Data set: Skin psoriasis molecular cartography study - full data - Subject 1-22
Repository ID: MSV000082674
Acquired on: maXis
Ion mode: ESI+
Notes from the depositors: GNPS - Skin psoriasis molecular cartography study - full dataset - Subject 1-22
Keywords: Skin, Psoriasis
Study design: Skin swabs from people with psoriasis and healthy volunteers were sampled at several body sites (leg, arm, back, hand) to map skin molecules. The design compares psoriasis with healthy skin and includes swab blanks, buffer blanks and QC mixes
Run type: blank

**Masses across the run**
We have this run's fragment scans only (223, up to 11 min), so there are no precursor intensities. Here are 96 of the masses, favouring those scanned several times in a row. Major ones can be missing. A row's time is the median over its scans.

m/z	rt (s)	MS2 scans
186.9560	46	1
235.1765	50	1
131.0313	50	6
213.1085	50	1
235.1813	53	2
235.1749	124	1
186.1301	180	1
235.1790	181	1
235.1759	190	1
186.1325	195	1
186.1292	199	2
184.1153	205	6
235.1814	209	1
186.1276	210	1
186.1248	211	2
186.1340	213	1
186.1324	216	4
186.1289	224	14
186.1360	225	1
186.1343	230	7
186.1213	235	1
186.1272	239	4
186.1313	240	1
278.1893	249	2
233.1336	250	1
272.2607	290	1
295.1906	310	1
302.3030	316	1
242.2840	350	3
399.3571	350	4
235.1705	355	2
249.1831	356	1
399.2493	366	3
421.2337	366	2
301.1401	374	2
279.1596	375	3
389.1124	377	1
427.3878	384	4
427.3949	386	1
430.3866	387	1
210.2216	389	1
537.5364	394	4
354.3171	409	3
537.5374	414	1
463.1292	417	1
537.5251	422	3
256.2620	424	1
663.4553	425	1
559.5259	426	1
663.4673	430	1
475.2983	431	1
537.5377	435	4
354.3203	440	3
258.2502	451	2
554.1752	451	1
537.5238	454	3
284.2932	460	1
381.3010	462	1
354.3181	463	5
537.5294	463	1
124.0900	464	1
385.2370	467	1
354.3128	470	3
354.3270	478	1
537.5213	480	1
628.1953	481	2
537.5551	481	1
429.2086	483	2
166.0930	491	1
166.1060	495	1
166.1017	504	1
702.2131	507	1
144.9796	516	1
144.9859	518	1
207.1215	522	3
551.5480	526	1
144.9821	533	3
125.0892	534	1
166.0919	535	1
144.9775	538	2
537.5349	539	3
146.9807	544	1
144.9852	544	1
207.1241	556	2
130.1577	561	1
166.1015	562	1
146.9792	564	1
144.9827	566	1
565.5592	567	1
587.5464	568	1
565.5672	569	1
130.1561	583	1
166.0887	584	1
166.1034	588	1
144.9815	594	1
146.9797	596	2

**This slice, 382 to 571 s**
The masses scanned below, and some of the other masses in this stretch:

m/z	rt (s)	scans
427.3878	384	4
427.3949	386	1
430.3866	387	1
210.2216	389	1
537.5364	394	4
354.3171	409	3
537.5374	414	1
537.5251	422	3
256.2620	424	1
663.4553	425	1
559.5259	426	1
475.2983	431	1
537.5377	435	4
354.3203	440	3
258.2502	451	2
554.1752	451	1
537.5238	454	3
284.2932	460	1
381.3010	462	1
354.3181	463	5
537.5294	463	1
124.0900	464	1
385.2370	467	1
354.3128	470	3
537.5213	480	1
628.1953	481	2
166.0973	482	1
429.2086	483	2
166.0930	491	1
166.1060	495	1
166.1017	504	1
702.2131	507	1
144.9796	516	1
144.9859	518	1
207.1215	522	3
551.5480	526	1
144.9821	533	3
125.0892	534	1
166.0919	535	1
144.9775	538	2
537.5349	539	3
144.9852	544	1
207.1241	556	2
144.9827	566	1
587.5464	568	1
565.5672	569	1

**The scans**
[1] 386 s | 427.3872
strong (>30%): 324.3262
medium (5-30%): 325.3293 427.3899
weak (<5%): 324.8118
[M+H]+ of C25H50N2O3; a weak lead is carboxymethyl-dimethyl-[3-(octadecanoylamino)propyl]azanium, CCCCCCCCCCCCCCCCCC(=O)NCCC[N+](C)(C)CC(=O)[O-] or something close to it. A better scan would help confirm this.

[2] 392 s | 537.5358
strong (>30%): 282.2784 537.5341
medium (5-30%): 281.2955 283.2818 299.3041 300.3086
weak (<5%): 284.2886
[M+H]+ of C34H68N2O2; a weak lead is N-[2-(hexadecanoylamino)ethyl]hexadecanamide, CCCCCCCCCCCCCCCC(=O)NCCNC(=O)CCCCCCCCCCCCCCC or something close to it. Class: Fatty Acyls.
Candidates for C34H68N2O2 [M+H]+, with the chance of each: N-[2-(hexadecanoylamino)ethyl]hexadecanamide, CCCCCCCCCCCCCCCC(=O)NCCNC(=O)CCCCCCCCCCCCCCC (0.40) | other (0.60)

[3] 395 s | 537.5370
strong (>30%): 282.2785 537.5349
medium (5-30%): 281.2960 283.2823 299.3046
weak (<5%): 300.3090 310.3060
Fragments: 299.3046 C18H39N2O+, 282.2785 C18H36NO+, 281.2960 C18H37N2+. [M+H]+ of C34H68N2O2; a weak lead is N-[2-(hexadecanoylamino)ethyl]hexadecanamide, CCCCCCCCCCCCCCCC(=O)NCCNC(=O)CCCCCCCCCCCCCCC or something close to it. Class: Fatty Acyls.
Candidates for C34H68N2O2 [M+H]+, with the chance of each: N-[2-(hexadecanoylamino)ethyl]hexadecanamide, CCCCCCCCCCCCCCCC(=O)NCCNC(=O)CCCCCCCCCCCCCCC (0.40) | other (0.60)

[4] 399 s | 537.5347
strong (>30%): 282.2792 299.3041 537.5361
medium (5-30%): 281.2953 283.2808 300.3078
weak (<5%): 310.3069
Fragments: 299.3041 C18H39N2O+, 282.2792 C18H36NO+, 281.2953 C18H37N2+. [M+H]+ of C34H68N2O2; a weak lead is N-[2-(hexadecanoylamino)ethyl]hexadecanamide, CCCCCCCCCCCCCCCC(=O)NCCNC(=O)CCCCCCCCCCCCCCC or something close to it. Class: Fatty Acyls.
Candidates for C34H68N2O2 [M+H]+, with the chance of each: N-[2-(hexadecanoylamino)ethyl]hexadecanamide, CCCCCCCCCCCCCCCC(=O)NCCNC(=O)CCCCCCCCCCCCCCC (0.40) | other (0.60)

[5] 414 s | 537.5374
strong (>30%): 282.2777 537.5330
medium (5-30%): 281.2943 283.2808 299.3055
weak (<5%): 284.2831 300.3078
[M+H]+ of C34H68N2O2; a weak lead is N-[2-(hexadecanoylamino)ethyl]hexadecanamide, CCCCCCCCCCCCCCCC(=O)NCCNC(=O)CCCCCCCCCCCCCCC or something close to it. Class: Fatty Acyls.
Candidates for C34H68N2O2 [M+H]+, with the chance of each: N-[2-(hexadecanoylamino)ethyl]hexadecanamide, CCCCCCCCCCCCCCCC(=O)NCCNC(=O)CCCCCCCCCCCCCCC (0.40) | other (0.60)

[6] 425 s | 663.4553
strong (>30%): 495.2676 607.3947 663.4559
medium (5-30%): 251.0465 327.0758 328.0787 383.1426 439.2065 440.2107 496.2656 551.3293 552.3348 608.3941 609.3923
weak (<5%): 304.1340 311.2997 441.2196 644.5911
Likely Tris(2,4-di-tert-butylphenyl)phosphate, CC(C)(C)c1ccc(OP(=O)(Oc2ccc(C(C)(C)C)cc2C(C)(C)C)Oc2ccc(C(C)(C)C)cc2C(C)(C)C)c(C(C)(C)C)c1 (C42H63O4P, [M+H]+). Class: Organic phosphoric acids and derivatives.
Candidates for C42H63O4P [M+H]+, with the chance of each: Tris(2,4-di-tert-butylphenyl)phosphate, CC(C)(C)c1ccc(OP(=O)(Oc2ccc(C(C)(C)C)cc2C(C)(C)C)Oc2ccc(C(C)(C)C)cc2C(C)(C)C)c(C(C)(C)C)c1 (0.80) | other (0.20)

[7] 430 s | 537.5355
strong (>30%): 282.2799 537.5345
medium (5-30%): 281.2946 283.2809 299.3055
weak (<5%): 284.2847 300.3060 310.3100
[M+H]+ of C34H68N2O2; a weak lead is N-[2-(hexadecanoylamino)ethyl]hexadecanamide, CCCCCCCCCCCCCCCC(=O)NCCNC(=O)CCCCCCCCCCCCCCC or something close to it. Class: Fatty Acyls.
Candidates for C34H68N2O2 [M+H]+, with the chance of each: N-[2-(hexadecanoylamino)ethyl]hexadecanamide, CCCCCCCCCCCCCCCC(=O)NCCNC(=O)CCCCCCCCCCCCCCC (0.40) | other (0.60)

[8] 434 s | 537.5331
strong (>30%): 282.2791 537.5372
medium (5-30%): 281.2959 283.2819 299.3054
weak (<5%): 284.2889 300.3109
Fragments: 299.3054 C18H39N2O+, 282.2791 C18H36NO+, 281.2959 C18H37N2+. [M+H]+ of C34H68N2O2; a weak lead is N-[2-(hexadecanoylamino)ethyl]hexadecanamide, CCCCCCCCCCCCCCCC(=O)NCCNC(=O)CCCCCCCCCCCCCCC or something close to it. Class: Fatty Acyls.
Candidates for C34H68N2O2 [M+H]+, with the chance of each: N-[2-(hexadecanoylamino)ethyl]hexadecanamide, CCCCCCCCCCCCCCCC(=O)NCCNC(=O)CCCCCCCCCCCCCCC (0.40) | other (0.60)

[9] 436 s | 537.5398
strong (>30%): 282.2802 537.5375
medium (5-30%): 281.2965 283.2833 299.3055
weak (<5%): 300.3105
[M+H]+ of C34H68N2O2; a weak lead is N-[2-(hexadecanoylamino)ethyl]hexadecanamide, CCCCCCCCCCCCCCCC(=O)NCCNC(=O)CCCCCCCCCCCCCCC or something close to it. Class: Fatty Acyls.
Candidates for C34H68N2O2 [M+H]+, with the chance of each: N-[2-(hexadecanoylamino)ethyl]hexadecanamide, CCCCCCCCCCCCCCCC(=O)NCCNC(=O)CCCCCCCCCCCCCCC (0.38) | other (0.62)

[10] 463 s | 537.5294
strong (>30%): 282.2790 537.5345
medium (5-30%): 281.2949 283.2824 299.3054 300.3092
[M+H]+ of C34H68N2O2; a weak lead is N-[2-(hexadecanoylamino)ethyl]hexadecanamide, CCCCCCCCCCCCCCCC(=O)NCCNC(=O)CCCCCCCCCCCCCCC or something close to it. Class: Fatty Acyls.
Candidates for C34H68N2O2 [M+H]+, with the chance of each: N-[2-(hexadecanoylamino)ethyl]hexadecanamide, CCCCCCCCCCCCCCCC(=O)NCCNC(=O)CCCCCCCCCCCCCCC (0.40) | other (0.60)

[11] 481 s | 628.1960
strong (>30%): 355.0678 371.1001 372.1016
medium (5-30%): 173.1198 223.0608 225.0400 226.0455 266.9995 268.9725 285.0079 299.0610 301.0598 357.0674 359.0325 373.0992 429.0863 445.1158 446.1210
Likely siloxane background ion.

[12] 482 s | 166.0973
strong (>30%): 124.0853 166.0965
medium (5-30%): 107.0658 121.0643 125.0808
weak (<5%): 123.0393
Ion formula probably C8H12N3O+. A better scan would help confirm this.

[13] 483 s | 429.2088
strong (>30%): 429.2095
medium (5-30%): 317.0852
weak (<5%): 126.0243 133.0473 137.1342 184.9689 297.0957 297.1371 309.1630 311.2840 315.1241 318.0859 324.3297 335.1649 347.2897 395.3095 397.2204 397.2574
Ion formula probably C20H38NaO4S2+. This ion alone may not settle the call.

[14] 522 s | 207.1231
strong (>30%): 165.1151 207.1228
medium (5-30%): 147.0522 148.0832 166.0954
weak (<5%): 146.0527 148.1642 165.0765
The ion is C10H15N4O+. A better scan would help confirm this.

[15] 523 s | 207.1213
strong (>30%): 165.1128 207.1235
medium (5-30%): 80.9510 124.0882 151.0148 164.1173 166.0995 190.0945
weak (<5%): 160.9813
Likely formula C10H14N4O ([M+H]+, ion C10H15N4O+).

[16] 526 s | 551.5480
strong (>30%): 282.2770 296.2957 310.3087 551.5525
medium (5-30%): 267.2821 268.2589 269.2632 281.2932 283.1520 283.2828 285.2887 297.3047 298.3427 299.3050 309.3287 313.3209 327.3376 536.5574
Ranked ion formulas (unconfirmed): C35H71N2O2+ 0.16.

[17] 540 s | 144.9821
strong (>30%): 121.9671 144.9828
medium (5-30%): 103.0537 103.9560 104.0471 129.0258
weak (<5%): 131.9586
Likely inorganic or metal-containing ion.

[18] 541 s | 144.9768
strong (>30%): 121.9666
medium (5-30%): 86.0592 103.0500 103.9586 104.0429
Likely inorganic or metal-containing ion. A better scan would help confirm this.

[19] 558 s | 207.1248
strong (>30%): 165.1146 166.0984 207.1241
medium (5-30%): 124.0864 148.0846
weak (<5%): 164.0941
The ion is C10H15N4O+.

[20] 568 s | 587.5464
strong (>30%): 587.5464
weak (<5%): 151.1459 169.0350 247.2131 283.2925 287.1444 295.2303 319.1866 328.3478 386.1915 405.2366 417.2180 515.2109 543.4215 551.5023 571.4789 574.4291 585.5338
The ion is C36H72N2NaO2+. This ion alone may not settle the call.

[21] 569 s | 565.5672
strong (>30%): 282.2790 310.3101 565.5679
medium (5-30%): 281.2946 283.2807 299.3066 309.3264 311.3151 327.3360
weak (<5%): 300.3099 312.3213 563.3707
Likely N-[2-(hexadecanoylamino)ethyl]octadecanamide, CCCCCCCCCCCCCCCCCC(=O)NCCNC(=O)CCCCCCCCCCCCCCC or a close isomer (C36H72N2O2, [M+H]+). Class: Fatty Acyls.

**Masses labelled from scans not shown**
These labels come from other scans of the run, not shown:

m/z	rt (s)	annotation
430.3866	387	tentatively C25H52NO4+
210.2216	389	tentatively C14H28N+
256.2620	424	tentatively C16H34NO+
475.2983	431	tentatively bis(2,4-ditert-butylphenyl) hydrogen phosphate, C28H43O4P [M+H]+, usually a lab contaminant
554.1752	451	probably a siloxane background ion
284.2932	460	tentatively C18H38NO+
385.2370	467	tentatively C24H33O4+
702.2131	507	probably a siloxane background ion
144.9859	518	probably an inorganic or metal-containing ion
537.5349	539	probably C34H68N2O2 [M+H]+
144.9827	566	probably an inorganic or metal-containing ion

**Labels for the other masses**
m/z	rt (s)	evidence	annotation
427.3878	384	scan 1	tentatively carboxymethyl-dimethyl-[3-(octadecanoylamino)propyl]azanium or an isomer, C25H50N2O3 [M+H]+, usually a lab contaminant
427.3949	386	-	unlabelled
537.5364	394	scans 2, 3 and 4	tentatively N-[2-(hexadecanoylamino)ethyl]hexadecanamide or an isomer, C34H68N2O2 [M+H]+, usually a lab contaminant
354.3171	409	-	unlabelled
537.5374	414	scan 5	tentatively N-[2-(hexadecanoylamino)ethyl]hexadecanamide or an isomer, C34H68N2O2 [M+H]+, usually a lab contaminant
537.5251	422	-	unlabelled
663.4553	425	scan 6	likely Tris(2,4-di-tert-butylphenyl)phosphate, C42H63O4P [M+H]+, usually a lab contaminant
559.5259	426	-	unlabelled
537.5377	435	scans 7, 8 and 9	tentatively N-[2-(hexadecanoylamino)ethyl]hexadecanamide or an isomer, C34H68N2O2 [M+H]+, usually a lab contaminant
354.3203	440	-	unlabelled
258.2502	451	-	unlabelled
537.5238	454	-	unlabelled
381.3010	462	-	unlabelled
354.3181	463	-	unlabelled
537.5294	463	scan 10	tentatively N-[2-(hexadecanoylamino)ethyl]hexadecanamide or an isomer, C34H68N2O2 [M+H]+, usually a lab contaminant
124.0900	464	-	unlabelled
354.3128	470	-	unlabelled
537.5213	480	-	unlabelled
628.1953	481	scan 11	probably a siloxane background ion
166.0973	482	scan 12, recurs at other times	tentatively C8H12N3O+ (perhaps background, or a peak's tail)
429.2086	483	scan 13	tentatively C20H38NaO4S2+
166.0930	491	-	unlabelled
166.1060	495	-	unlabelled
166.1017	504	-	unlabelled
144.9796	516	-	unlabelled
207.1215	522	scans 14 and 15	probably C10H14N4O [M+H]+
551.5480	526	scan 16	unlabelled
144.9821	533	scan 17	probably an inorganic or metal-containing ion
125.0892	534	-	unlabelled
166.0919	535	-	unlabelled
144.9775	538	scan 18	probably an inorganic or metal-containing ion
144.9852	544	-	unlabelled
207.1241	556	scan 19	probably C10H15N4O+
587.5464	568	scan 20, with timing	probably [M+Na]+ of the molecule that gives 565.5672 (likely N-[2-(hexadecanoylamino)ethyl]octadecanamide or an isomer), usually a lab contaminant
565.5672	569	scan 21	likely N-[2-(hexadecanoylamino)ethyl]octadecanamide or an isomer, C36H72N2O2 [M+H]+, usually a lab contaminant

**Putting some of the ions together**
- At 569 s, 2 masses probably come from one molecule, likely N-[2-(hexadecanoylamino)ethyl]octadecanamide or an isomer (C36H72N2O2), usually a lab contaminant: 565.5672 [M+H]+ and 587.5464 [M+Na]+.